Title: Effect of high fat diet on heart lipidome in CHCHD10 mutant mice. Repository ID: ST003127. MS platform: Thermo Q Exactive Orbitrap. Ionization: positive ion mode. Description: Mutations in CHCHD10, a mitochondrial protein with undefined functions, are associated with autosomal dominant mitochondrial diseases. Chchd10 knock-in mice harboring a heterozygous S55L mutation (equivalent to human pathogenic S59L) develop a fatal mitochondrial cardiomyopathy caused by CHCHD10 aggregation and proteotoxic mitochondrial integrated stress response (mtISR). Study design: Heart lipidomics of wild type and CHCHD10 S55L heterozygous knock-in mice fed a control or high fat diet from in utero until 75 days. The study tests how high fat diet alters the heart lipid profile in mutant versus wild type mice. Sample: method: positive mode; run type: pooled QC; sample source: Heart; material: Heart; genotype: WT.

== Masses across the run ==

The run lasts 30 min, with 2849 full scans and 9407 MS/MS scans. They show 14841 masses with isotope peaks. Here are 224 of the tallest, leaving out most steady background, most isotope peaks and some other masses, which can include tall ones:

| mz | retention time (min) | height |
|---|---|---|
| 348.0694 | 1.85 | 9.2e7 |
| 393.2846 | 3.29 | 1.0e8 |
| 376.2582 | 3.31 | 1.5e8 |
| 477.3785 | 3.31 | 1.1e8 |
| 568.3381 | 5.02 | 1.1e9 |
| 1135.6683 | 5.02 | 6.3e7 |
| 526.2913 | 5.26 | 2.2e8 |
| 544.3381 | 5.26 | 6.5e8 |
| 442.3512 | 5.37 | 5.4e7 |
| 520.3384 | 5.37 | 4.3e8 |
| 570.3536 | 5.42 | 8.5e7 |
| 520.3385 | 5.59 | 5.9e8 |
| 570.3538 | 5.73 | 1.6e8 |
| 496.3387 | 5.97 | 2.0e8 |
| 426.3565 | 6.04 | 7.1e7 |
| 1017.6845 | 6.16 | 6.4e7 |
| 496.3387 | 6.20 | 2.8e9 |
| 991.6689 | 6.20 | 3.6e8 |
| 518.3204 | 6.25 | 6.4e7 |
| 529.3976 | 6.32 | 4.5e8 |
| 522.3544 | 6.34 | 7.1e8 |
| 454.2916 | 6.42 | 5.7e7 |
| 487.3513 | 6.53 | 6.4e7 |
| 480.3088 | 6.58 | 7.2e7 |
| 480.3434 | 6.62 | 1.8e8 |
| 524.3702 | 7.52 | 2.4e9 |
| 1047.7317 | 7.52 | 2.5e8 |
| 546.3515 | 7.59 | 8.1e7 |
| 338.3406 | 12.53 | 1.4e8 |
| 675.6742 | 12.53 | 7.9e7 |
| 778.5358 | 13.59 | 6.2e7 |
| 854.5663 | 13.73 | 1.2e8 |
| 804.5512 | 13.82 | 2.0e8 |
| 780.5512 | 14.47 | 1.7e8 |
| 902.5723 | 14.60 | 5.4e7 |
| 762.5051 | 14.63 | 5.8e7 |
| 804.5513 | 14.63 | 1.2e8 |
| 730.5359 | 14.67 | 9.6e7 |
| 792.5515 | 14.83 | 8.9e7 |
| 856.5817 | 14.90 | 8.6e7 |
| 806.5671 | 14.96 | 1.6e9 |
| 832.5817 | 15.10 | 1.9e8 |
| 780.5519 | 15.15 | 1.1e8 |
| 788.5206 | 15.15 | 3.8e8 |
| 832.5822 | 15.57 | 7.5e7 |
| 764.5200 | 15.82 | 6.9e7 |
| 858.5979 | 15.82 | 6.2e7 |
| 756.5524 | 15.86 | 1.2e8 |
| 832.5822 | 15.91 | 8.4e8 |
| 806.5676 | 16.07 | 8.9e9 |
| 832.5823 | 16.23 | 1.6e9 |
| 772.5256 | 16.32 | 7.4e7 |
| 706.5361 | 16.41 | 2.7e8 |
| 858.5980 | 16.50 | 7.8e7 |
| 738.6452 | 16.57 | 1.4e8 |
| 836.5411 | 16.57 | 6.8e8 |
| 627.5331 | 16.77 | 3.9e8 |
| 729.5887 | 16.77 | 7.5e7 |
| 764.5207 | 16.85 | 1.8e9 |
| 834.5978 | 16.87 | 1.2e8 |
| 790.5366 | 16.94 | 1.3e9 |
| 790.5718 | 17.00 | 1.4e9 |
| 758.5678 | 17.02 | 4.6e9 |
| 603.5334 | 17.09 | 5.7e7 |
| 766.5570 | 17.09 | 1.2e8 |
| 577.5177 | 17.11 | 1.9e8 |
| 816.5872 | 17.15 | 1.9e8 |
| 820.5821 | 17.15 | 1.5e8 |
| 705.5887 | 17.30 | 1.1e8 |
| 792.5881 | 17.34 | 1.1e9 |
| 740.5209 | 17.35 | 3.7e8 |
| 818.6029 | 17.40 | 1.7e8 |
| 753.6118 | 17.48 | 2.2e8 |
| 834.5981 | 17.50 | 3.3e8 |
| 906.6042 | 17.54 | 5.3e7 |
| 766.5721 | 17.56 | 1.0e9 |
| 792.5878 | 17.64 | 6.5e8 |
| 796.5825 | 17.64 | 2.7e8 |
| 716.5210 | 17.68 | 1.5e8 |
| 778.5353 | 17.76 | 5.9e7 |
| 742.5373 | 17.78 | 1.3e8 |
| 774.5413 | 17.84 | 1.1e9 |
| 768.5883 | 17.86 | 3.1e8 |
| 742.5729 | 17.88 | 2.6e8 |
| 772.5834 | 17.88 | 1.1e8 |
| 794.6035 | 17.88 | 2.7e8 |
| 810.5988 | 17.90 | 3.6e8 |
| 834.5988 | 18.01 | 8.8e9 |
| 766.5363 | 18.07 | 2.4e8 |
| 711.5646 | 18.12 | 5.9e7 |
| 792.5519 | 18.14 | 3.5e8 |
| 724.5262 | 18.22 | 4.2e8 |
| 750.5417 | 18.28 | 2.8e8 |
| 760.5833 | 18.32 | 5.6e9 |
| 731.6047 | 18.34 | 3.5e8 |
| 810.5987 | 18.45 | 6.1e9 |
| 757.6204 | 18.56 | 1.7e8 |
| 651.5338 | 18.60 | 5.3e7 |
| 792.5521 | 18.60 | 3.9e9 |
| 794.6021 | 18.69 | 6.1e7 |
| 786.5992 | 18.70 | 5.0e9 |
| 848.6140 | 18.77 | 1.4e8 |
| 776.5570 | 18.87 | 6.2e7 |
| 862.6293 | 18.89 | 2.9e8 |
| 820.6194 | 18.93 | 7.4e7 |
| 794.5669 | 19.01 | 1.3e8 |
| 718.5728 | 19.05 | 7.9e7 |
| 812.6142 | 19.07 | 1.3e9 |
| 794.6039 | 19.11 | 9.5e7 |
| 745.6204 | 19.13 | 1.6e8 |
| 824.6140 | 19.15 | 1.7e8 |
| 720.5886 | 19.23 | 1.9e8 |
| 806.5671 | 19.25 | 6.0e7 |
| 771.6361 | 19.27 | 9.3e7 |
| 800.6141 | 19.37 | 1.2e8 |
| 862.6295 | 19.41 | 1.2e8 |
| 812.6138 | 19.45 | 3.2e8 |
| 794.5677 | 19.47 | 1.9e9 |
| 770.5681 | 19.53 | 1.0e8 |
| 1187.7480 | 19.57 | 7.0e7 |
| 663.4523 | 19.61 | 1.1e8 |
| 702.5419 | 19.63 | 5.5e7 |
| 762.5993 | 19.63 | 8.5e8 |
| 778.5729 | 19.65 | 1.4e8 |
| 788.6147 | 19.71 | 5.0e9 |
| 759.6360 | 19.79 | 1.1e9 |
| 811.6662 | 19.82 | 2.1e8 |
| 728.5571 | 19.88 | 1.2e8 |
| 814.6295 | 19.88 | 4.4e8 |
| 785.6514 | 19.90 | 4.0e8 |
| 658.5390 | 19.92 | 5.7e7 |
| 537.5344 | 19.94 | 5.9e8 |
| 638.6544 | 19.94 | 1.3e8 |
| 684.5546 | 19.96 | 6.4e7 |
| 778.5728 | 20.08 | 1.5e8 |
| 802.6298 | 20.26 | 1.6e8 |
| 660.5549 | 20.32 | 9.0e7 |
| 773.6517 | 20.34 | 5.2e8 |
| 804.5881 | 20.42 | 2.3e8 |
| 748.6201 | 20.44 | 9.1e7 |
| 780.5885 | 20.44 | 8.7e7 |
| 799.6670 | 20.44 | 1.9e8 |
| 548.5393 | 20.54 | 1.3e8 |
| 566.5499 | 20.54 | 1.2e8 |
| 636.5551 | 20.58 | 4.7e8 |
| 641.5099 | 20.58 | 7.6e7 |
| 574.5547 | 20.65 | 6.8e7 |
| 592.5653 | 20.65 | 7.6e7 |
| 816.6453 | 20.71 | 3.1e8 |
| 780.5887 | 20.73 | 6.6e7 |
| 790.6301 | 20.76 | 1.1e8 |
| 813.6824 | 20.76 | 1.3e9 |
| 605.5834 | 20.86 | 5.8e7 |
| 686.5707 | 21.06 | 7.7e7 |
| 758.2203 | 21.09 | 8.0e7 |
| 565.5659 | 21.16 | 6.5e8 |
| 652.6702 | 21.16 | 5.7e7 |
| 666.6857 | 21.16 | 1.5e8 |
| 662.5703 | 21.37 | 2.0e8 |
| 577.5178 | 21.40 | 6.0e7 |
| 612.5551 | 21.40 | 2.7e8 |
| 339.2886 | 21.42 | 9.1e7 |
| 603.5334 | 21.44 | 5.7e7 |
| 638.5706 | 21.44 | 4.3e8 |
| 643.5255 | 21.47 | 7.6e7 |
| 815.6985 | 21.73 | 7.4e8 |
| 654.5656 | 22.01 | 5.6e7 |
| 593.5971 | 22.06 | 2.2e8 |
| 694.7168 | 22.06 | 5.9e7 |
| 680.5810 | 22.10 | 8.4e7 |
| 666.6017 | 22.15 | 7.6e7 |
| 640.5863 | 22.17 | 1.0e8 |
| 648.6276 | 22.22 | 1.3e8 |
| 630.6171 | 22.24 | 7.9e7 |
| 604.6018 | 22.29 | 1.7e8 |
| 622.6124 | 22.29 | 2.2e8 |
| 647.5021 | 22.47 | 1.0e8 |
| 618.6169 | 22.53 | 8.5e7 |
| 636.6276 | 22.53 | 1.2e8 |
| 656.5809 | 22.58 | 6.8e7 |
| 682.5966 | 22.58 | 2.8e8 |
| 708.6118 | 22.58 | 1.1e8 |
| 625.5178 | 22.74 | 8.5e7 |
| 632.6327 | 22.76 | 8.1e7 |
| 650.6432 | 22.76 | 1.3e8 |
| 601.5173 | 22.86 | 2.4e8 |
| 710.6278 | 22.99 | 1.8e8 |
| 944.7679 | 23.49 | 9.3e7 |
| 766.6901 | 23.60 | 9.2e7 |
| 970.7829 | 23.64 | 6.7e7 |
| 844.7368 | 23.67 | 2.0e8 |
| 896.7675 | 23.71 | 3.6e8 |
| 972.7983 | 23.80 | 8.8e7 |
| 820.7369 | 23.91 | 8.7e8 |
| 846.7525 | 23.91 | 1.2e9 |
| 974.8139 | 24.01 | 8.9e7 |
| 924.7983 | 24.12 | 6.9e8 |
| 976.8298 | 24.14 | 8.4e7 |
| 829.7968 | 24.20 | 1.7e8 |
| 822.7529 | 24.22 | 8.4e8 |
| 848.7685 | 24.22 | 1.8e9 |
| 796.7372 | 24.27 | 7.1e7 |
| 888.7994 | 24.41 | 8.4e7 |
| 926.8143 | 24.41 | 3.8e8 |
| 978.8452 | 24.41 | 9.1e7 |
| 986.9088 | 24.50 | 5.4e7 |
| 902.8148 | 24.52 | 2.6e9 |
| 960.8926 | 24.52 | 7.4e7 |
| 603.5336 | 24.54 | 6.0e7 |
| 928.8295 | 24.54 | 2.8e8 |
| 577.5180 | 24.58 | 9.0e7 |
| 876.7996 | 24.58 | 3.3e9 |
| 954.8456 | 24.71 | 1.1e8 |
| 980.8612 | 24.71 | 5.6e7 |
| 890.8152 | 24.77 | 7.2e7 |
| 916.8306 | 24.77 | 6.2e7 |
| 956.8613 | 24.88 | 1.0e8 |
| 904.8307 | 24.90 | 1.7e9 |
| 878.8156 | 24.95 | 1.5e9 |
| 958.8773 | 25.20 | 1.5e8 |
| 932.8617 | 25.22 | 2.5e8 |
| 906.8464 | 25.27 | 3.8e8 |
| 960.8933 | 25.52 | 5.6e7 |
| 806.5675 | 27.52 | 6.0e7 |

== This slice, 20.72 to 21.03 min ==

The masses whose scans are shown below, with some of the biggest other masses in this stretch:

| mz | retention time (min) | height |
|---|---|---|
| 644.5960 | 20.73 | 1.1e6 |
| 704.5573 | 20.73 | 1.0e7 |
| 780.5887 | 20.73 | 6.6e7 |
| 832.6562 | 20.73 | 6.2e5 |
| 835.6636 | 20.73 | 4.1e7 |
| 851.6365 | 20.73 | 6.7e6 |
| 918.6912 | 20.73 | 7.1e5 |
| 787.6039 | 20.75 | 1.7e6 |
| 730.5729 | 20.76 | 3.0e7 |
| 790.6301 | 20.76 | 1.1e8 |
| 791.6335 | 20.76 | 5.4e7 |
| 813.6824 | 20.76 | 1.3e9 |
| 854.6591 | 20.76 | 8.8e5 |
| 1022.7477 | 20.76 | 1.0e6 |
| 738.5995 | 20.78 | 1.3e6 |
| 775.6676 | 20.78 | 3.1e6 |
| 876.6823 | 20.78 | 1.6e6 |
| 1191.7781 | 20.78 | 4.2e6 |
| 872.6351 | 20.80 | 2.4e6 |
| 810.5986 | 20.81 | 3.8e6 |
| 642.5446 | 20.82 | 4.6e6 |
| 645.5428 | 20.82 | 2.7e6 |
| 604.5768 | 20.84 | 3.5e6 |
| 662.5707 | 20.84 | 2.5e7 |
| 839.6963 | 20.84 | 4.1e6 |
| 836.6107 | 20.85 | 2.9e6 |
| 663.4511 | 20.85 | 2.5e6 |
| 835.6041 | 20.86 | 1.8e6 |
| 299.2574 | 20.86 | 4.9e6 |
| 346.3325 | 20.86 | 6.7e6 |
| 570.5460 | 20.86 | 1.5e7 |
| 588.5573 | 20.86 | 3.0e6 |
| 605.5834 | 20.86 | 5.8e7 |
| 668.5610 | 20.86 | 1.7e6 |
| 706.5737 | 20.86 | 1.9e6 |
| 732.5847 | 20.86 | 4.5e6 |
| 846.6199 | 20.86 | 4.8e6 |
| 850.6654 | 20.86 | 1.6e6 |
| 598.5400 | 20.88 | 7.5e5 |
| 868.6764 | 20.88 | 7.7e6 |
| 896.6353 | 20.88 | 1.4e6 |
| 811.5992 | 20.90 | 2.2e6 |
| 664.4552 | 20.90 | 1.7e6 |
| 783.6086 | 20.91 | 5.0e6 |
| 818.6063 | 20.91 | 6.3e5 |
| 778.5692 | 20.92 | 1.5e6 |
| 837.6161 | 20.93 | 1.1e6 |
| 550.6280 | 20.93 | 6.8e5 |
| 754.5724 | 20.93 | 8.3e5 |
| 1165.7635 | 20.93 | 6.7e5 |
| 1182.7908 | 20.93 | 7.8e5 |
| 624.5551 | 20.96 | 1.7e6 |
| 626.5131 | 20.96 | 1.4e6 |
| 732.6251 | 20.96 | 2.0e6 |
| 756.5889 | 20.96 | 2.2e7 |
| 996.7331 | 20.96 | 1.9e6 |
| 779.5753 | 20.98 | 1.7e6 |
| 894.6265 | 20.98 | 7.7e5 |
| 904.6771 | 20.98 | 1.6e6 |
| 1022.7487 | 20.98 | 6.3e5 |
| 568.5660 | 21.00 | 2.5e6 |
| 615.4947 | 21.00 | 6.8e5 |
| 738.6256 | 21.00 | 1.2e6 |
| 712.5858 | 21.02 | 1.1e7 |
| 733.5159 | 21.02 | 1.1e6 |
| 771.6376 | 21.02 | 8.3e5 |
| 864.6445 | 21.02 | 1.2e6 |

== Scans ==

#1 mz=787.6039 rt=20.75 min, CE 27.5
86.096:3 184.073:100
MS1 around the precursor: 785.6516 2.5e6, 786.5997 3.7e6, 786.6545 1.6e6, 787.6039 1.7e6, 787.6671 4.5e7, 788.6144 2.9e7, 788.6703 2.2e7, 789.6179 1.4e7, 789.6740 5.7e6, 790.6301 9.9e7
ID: Ion formula probably C44H85NO8P+. Class: Glycerophospholipids. The selected precursor is its M+1 isotope peak. The spectrum may be mixed.

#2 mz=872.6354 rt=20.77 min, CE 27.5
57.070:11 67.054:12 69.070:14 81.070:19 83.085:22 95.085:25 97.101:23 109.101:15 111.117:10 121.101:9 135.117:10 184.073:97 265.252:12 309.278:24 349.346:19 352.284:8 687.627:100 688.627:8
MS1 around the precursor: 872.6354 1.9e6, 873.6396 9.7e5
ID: Level 3: PS 42:2 | C48H90NO10P | [M+H]+.
Annotated peaks:
57.070 C4H9+
67.054 C5H7+
69.070 C5H9+
81.070 C6H9+
83.085 C6H11+
95.085 C7H11+
97.101 C7H13+
109.101 C8H13+
111.117 C8H15+
121.101 C9H13+
135.117 C10H15+
265.252 C18H33O+
309.278 C20H37O2+
349.346 C24H45O+
352.284 C21H38NO3+
687.627 C45H83O4+

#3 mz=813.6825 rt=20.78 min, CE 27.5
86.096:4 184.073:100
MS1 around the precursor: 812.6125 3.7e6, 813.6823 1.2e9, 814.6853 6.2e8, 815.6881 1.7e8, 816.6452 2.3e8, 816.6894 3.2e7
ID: Likely formula C47H93N2O6P ([M+H]+, ion C47H94N2O6P+). Class: Sphingolipids.

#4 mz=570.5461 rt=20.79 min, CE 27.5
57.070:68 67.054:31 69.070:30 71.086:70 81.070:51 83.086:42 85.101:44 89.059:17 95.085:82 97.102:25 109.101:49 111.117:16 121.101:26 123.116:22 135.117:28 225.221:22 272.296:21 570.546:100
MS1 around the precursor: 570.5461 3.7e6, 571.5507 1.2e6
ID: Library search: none. No confident formula. Low-mass fragments fit 135.117 C10H15+, 123.116 C9H15+, 121.101 C9H13+, 111.117 C8H15+, 109.101 C8H13+, 97.102 C7H13+, 95.085 C7H11+, 89.059 C4H9O2+, 85.101 C6H13+, 83.086 C6H11+, 81.070 C6H9+, 71.086 C5H11+, 69.070 C5H9+, 67.054 C5H7+, 57.070 C4H9+. Commonly read as 89.059 (polyethylene glycol unit), though other structures fit.

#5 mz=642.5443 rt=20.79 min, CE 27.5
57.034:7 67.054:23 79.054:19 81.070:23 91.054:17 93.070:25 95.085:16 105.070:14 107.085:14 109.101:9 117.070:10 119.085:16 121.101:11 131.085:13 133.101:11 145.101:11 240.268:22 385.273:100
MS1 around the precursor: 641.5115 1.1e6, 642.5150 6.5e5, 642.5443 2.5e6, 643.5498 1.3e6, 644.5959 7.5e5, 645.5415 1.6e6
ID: Composition C41H72NO4+; not identified further.
Annotated peaks:
57.034 C3H5O+
67.054 C5H7+
79.054 C6H7+
81.070 C6H9+
91.054 C7H7+
93.070 C7H9+
95.085 C7H11+
105.070 C8H9+
107.085 C8H11+
109.101 C8H13+
117.070 C9H9+
119.085 C9H11+
121.101 C9H13+
131.085 C10H11+
133.101 C10H13+
145.101 C11H13+
240.268 C16H34N+
385.273 C25H37O3+

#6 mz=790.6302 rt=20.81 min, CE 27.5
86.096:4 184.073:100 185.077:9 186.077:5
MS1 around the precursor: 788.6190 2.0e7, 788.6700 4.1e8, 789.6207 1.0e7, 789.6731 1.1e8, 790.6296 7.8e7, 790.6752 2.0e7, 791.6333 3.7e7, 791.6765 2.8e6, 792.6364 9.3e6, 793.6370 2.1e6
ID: phosphatidylcholine; PC 36:0; C44H88NO8P; [M+H]+.

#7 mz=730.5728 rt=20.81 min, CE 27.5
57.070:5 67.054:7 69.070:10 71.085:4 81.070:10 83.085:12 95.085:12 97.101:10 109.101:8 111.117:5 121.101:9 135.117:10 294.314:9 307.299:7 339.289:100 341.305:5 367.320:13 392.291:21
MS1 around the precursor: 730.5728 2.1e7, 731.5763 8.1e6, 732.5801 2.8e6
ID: Composition C41H81NO7P+; not identified further. Class: Glycerophospholipids.
Annotated peaks:
57.070 C4H9+
67.054 C5H7+
69.070 C5H9+
71.085 C5H11+
81.070 C6H9+
83.085 C6H11+
95.085 C7H11+
97.101 C7H13+
109.101 C8H13+
111.117 C8H15+
121.101 C9H13+
135.117 C10H15+
294.314 C20H40N+
307.299 C21H39O+
339.289 C21H39O3+
341.305 C21H41O3+
367.320 C23H43O3+
392.291 C20H43NO4P+

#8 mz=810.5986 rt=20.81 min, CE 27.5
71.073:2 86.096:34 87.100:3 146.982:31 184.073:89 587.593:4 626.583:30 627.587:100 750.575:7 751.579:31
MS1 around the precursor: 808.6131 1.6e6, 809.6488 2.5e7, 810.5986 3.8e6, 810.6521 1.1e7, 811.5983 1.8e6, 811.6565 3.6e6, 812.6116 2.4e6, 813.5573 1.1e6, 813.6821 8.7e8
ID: Probably PC 36:1, C44H86NO8P, as [M+Na]+. Another ion of the same compound would help confirm this. The spectrum may be mixed.
Annotated peaks:
86.096 C5H12N+
146.982 C2H5NaO4P+
626.583 C40H77NNaO2+
750.575 C42H82NNaO6P+ (C2H4O2 lost)

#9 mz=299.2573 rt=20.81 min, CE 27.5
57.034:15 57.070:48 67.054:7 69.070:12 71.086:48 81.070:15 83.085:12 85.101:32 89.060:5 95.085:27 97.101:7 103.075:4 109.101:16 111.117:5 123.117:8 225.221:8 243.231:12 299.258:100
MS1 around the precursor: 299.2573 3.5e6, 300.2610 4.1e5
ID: Composition C18H35O3+; not identified further.
Annotated peaks:
57.034 C3H5O+
57.070 C4H9+
67.054 C5H7+
69.070 C5H9+
71.086 C5H11+
81.070 C6H9+
83.085 C6H11+
85.101 C6H13+
95.085 C7H11+
97.101 C7H13+
103.075 C5H11O2+
109.101 C8H13+
111.117 C8H15+
123.117 C9H15+
225.221 C15H29O+ (C3H6O2 lost)
243.231 C15H31O2+ (C3H4O lost)
299.258 C18H35O3+ (precursor)

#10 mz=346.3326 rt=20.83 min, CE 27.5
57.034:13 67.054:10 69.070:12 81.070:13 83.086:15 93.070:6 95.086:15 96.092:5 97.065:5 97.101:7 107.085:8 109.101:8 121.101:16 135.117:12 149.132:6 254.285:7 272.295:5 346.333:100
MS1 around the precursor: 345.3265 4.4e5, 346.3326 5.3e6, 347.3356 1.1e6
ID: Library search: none. No confident formula. Low-mass fragments fit 135.117 C10H15+, 121.101 C9H13+, 109.101 C8H13+, 107.085 C8H11+, 97.101 C7H13+, 97.065 C6H9O+, 95.086 C7H11+, 93.070 C7H9+, 83.086 C6H11+, 81.070 C6H9+, 69.070 C5H9+, 67.054 C5H7+, 57.034 C3H5O+.

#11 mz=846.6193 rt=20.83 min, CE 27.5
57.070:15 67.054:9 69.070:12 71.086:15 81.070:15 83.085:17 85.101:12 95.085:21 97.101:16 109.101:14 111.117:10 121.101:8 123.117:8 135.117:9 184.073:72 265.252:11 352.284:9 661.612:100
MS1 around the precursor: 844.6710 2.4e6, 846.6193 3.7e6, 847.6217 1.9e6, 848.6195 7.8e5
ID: phosphatidylserine; PS 40:1; C46H88NO10P; [M+H]+.
Annotated peaks:
57.070 C4H9+
67.054 C5H7+
69.070 C5H9+
71.086 C5H11+
81.070 C6H9+
83.085 C6H11+
85.101 C6H13+
95.085 C7H11+
97.101 C7H13+
109.101 C8H13+
111.117 C8H15+
121.101 C9H13+
123.117 C9H15+
135.117 C10H15+
265.252 C18H33O+
352.284 C21H38NO3+
661.612 C43H81O4+

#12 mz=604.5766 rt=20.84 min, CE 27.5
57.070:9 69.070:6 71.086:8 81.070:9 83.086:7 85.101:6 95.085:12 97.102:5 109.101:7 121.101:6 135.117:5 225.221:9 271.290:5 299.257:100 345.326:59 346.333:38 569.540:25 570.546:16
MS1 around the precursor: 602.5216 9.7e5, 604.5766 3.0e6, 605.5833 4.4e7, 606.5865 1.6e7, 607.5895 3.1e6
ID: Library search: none. No confident formula. Losses from the precursor: H2O + NH3 to 569.540. Low-mass fragments fit 135.117 C10H15+, 121.101 C9H13+, 109.101 C8H13+, 95.085 C7H11+, 85.101 C6H13+, 83.086 C6H11+, 81.070 C6H9+, 71.086 C5H11+, 69.070 C5H9+, 57.070 C4H9+.

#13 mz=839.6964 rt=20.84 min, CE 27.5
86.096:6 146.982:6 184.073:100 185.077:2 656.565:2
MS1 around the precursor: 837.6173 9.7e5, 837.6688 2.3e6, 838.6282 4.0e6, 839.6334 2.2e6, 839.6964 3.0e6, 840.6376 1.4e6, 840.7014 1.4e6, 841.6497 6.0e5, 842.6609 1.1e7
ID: Likely formula C49H95N2O6P ([M+H]+, ion C49H96N2O6P+).
Annotated peaks:
86.096 C5H12N+

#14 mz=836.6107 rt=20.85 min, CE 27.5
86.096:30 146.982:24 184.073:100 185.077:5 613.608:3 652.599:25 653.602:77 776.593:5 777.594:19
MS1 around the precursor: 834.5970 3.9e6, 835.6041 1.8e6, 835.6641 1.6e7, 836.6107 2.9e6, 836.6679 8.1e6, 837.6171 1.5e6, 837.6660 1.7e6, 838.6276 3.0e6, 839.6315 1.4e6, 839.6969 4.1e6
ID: [M+H]+ of PC 40:5, C48H86NO8P.
Annotated peaks:
86.096 C5H12N+
776.593 C46H83NO6P+ (C2H4O2 lost)

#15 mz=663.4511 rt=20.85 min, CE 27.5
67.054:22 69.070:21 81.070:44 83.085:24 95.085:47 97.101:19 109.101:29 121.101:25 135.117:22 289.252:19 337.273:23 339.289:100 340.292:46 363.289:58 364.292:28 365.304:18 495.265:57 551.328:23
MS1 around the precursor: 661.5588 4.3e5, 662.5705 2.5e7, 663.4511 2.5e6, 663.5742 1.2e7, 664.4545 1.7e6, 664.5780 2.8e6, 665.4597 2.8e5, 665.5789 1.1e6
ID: Likely formula C42H63O4P ([M+H]+, ion C42H64O4P+). The spectrum may be mixed.
Candidates for C42H63O4P [M+H]+, with the chance of each:
Tris(2,4-di-tert-butylphenyl)phosphate, CC(C)(C)c1ccc(OP(=O)(Oc2ccc(C(C)(C)C)cc2C(C)(C)C)Oc2ccc(C(C)(C)C)cc2C(C)(C)C)c(C(C)(C)C)c1 (28%)
tris(3,5-ditert-butylphenyl) phosphate, CC(C)(C)c1cc(OP(=O)(Oc2cc(C(C)(C)C)cc(C(C)(C)C)c2)Oc2cc(C(C)(C)C)cc(C(C)(C)C)c2)cc(C(C)(C)C)c1 (4%)
tris(2,5-ditert-butylphenyl) phosphate, CC(C)(C)c1ccc(C(C)(C)C)c(OP(=O)(Oc2cc(C(C)(C)C)ccc2C(C)(C)C)Oc2cc(C(C)(C)C)ccc2C(C)(C)C)c1 (3%)
none of these (65%)
Annotated peaks:
67.054 C5H7+
69.070 C5H9+
81.070 C6H9+
83.085 C6H11+
95.085 C7H11+
97.101 C7H13+
109.101 C8H13+
121.101 C9H13+
135.117 C10H15+
289.252 C20H33O+
495.265 C30H40O4P+
551.328 C34H48O4P+

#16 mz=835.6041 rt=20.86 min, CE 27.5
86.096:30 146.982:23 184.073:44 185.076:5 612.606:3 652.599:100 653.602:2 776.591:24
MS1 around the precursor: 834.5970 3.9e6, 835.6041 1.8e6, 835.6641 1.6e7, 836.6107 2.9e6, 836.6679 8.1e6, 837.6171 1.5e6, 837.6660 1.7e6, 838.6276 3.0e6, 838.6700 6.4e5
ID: Probably PC 40:6, C48H84NO8P, as [M+H]+. The selected precursor is its M+1 isotope peak. The spectrum may be mixed.

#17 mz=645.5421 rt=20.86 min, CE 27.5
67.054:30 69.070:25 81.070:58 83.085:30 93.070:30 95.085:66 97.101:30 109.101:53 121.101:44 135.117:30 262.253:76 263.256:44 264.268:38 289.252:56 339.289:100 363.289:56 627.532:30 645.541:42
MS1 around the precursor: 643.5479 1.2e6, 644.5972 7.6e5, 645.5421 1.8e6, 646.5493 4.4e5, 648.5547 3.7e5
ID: Likely formula C41H72O5 ([M+H]+, ion C41H73O5+).
Annotated peaks:
67.054 C5H7+
69.070 C5H9+
81.070 C6H9+
83.085 C6H11+
93.070 C7H9+
95.085 C7H11+
97.101 C7H13+
109.101 C8H13+
121.101 C9H13+
135.117 C10H15+
289.252 C20H33O+
339.289 C21H39O3+
363.289 C23H39O3+
627.532 C41H71O4+ (H2O lost)
645.541 C41H73O5+ (precursor)

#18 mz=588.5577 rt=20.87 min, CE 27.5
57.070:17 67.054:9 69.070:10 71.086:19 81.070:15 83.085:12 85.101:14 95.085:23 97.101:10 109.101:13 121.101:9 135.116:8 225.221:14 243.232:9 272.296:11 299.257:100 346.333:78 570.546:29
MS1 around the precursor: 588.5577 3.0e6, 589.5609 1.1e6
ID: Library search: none. No confident formula. Losses from the precursor: H2O to 570.546. Low-mass fragments fit 135.116 C10H15+, 121.101 C9H13+, 109.101 C8H13+, 97.101 C7H13+, 95.085 C7H11+, 85.101 C6H13+, 83.085 C6H11+, 81.070 C6H9+, 71.086 C5H11+, 69.070 C5H9+, 67.054 C5H7+, 57.070 C4H9+.

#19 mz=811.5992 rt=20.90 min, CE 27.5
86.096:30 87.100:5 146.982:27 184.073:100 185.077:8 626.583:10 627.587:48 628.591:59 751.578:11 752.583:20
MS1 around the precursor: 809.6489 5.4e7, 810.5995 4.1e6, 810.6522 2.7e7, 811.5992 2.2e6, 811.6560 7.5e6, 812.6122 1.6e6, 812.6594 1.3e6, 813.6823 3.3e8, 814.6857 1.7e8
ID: A weak lead: PC 38:4, C46H84NO8P, [M+H]+. The selected precursor is its M+1 isotope peak. The spectrum may be mixed.

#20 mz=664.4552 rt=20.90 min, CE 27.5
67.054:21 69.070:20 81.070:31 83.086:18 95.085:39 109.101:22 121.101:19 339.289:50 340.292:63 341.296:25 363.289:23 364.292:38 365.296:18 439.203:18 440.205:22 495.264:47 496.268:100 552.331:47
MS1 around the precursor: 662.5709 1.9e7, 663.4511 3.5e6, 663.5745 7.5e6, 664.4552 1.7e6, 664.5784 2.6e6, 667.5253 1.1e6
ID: Ion formula probably C42H64O4P+. The selected precursor is its M+1 isotope peak. The spectrum may be mixed.

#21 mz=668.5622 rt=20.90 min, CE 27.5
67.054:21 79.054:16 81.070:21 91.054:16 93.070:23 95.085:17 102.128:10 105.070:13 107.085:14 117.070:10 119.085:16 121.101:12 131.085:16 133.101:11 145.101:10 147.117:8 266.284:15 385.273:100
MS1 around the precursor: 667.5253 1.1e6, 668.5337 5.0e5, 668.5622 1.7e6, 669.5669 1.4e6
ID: Ion formula probably C43H74NO4+. Another ion of the same compound would help confirm this.
Annotated peaks:
67.054 C5H7+
79.054 C6H7+
81.070 C6H9+
91.054 C7H7+
93.070 C7H9+
95.085 C7H11+
102.128 C6H16N+
105.070 C8H9+
107.085 C8H11+
117.070 C9H9+
119.085 C9H11+
121.101 C9H13+
131.085 C10H11+
133.101 C10H13+
145.101 C11H13+
147.117 C11H15+
266.284 C18H36N+
385.273 C25H37O3+

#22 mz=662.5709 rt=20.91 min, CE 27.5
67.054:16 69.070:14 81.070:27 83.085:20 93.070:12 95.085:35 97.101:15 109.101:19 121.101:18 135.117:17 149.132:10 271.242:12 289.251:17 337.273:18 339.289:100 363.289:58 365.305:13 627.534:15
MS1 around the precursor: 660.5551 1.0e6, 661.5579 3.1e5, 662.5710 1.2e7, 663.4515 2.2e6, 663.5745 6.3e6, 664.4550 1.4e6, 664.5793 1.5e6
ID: Appears at about the same time as scan 17, and the two masses fit one molecule, C41H72O5, as [M+H]+ there and [M+NH4]+ here. DG 18:1_20:3, C41H72O5, [M+NH4]+; diacylglycerol by its class-specific fragments. Chain lengths come from the fragments; sn-positions and double-bond positions are open.
Annotated peaks:
67.054 C5H7+
69.070 C5H9+
81.070 C6H9+
83.085 C6H11+
93.070 C7H9+
95.085 C7H11+
97.101 C7H13+
109.101 C8H13+
121.101 C9H13+
135.117 C10H15+
149.132 C11H17+
271.242 C20H31+
289.251 C20H33O+
337.273 C21H37O3+
339.289 C21H39O3+
363.289 C23H39O3+
365.305 C23H41O3+
627.534 C41H71O4+ (H2O + NH3 lost)

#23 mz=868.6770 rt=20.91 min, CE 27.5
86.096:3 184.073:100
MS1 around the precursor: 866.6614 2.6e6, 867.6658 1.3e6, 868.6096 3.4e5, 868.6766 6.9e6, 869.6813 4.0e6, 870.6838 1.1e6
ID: [M+H]+ of PC 42:3, C50H94NO8P (rule-based lipid annotation).

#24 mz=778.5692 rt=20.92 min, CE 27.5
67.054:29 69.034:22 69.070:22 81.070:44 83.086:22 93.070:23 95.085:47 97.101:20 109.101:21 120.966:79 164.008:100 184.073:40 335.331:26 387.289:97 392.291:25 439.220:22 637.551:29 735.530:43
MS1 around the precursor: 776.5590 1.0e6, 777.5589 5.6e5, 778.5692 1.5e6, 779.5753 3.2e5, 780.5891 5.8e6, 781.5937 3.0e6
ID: Composition C43H82NNaO7P+; not identified further. Class: Glycerophospholipids. Another ion of the same compound would help confirm this.
Annotated peaks:
67.054 C5H7+
69.034 C4H5O+
69.070 C5H9+
81.070 C6H9+
83.086 C6H11+
93.070 C7H9+
95.085 C7H11+
97.101 C7H13+
109.101 C8H13+
164.008 C2H8NNaO4P+
335.331 C23H43O+
387.289 C25H39O3+
439.220 C21H37NaO6P+
637.551 C41H74NaO3+
735.530 C41H77NaO7P+ (C2H5N lost)

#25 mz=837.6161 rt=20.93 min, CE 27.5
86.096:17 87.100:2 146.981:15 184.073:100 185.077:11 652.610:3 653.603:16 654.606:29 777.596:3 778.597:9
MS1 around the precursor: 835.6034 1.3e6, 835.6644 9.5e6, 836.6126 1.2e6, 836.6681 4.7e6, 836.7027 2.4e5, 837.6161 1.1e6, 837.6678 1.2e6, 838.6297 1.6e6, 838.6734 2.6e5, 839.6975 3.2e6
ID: Probably PC 40:5, C48H86NO8P, as [M+H]+. The selected precursor is its M+1 isotope peak. The spectrum may be mixed.

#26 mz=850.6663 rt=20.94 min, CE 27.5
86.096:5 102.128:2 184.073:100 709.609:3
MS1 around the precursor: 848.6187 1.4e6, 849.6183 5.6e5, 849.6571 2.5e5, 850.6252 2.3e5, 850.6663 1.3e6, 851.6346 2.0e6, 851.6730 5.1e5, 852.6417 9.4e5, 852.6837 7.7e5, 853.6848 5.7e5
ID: Level 3: PC O-42:5 | C50H92NO7P | [M+H]+. Sum composition; the individual chains are not resolved.
Annotated peaks:
86.096 C5H12N+

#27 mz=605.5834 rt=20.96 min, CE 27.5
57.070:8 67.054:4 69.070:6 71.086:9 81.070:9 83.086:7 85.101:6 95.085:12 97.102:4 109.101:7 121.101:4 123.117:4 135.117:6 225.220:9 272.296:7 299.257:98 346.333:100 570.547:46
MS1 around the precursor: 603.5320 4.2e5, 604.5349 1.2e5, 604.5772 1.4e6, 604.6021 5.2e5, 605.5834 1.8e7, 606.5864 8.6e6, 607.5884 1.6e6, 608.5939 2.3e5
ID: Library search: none. No confident formula. Losses from the precursor: H2O + NH3 to 570.547. Low-mass fragments fit 135.117 C10H15+, 109.101 C8H13+, 95.085 C7H11+, 85.101 C6H13+, 83.086 C6H11+, 81.070 C6H9+, 71.086 C5H11+, 69.070 C5H9+, 57.070 C4H9+.

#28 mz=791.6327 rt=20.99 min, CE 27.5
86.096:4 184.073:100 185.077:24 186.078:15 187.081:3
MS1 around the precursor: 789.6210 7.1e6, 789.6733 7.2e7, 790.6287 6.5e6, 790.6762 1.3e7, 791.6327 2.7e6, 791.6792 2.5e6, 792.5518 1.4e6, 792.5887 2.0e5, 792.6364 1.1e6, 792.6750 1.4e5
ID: Composition C44H89NO8P+; not identified further. Class: Glycerophospholipids. The selected precursor is its M+1 isotope peak.

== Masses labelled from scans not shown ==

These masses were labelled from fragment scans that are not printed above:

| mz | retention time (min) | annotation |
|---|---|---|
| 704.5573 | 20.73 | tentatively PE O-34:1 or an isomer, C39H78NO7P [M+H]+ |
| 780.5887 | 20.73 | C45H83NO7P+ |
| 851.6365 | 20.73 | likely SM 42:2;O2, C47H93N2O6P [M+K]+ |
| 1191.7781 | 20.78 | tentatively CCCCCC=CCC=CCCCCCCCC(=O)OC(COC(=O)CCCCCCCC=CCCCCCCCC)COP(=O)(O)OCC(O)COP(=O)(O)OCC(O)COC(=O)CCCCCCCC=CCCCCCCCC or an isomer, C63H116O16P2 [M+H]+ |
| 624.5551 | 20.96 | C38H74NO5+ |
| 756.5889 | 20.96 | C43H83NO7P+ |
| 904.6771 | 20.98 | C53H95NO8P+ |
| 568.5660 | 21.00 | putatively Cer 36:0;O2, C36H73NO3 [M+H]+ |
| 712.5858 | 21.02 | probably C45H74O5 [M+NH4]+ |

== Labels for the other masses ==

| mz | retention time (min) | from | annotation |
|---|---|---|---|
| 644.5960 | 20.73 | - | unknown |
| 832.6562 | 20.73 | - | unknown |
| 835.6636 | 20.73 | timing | probably [M+Na]+ of the molecule that gives 851.6365 (likely SM 42:2;O2) |
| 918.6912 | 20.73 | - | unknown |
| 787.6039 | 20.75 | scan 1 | perhaps an isotope peak of C44H85NO8P+ |
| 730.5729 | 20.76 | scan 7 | C41H81NO7P+ |
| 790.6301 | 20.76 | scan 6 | PC 36:0, C44H88NO8P [M+H]+ |
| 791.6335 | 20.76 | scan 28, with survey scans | probably an isotope peak of 790.6301 |
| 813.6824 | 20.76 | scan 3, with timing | probably [M+H]+ of the molecule that gives 851.6365 (likely SM 42:2;O2) |
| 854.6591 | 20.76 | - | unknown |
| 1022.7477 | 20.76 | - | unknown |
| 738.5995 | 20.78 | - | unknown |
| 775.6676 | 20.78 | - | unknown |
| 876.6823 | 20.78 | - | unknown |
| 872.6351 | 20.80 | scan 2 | PS 42:2, C48H90NO10P [M+H]+ |
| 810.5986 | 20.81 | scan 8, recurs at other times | likely PC 36:1, C44H86NO8P [M+Na]+ (the spectrum may be mixed) (perhaps background, or a peak's tail) |
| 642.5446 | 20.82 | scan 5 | C41H72NO4+ |
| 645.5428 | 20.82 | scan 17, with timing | probably [M+H]+ of the molecule that gives 662.5707 (DG 18:1_20:3) |
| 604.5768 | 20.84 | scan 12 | unknown |
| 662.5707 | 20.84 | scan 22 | DG 18:1_20:3, C41H72O5 [M+NH4]+ |
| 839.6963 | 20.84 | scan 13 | probably C49H95N2O6P [M+H]+ |
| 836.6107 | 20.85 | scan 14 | PC 40:5, C48H86NO8P [M+H]+ |
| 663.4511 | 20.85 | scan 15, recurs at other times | probably C42H63O4P [M+H]+ (the spectrum may be mixed) (perhaps background, or a peak's tail) |
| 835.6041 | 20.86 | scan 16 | perhaps an isotope peak of C48H85NO8P+ |
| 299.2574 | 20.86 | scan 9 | C18H35O3+ |
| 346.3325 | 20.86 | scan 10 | unknown |
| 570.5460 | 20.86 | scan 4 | unknown |
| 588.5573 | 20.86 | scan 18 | unknown |
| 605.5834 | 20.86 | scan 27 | unknown |
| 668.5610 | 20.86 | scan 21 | tentatively C43H74NO4+ |
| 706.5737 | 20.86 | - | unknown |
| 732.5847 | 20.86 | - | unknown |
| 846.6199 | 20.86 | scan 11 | PS 40:1, C46H88NO10P [M+H]+ |
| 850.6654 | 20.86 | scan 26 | PC O-42:5, C50H92NO7P [M+H]+ |
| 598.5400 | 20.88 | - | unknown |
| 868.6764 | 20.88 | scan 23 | PC 42:3, C50H94NO8P [M+H]+ |
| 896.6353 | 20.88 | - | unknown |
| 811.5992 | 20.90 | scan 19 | perhaps an isotope peak of C46H85NO8P+ |
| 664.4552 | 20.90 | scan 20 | perhaps an isotope peak of C42H64O4P+ |
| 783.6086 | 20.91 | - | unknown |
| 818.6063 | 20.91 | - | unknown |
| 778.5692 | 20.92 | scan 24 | probably C43H82NNaO7P+ |
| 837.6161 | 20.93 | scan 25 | perhaps an isotope peak of C48H87NO8P+ |
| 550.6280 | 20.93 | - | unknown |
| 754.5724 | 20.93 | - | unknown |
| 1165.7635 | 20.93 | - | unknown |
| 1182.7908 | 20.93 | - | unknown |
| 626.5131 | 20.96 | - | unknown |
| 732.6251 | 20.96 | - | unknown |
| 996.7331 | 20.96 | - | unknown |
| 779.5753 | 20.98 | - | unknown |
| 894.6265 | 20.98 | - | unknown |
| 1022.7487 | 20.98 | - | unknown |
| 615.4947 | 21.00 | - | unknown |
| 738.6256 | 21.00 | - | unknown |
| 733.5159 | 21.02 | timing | probably [M+K]+ of the molecule that gives 712.5858 (C45H74O5) |
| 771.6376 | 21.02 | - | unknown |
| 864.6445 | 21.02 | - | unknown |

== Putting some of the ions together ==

- At 20.73 min, 3 masses probably come from one molecule, likely SM 42:2;O2 (C47H93N2O6P): 851.6365 [M+K]+, 813.6824 [M+H]+ and 835.6636 [M+Na]+.
- At 20.84 min, 2 masses probably come from one molecule, DG 18:1_20:3 (C41H72O5): 662.5707 [M+NH4]+ and 645.5428 [M+H]+.
- At 21.02 min, 2 masses probably come from one molecule, C45H74O5: 712.5858 [M+NH4]+ and 733.5159 [M+K]+.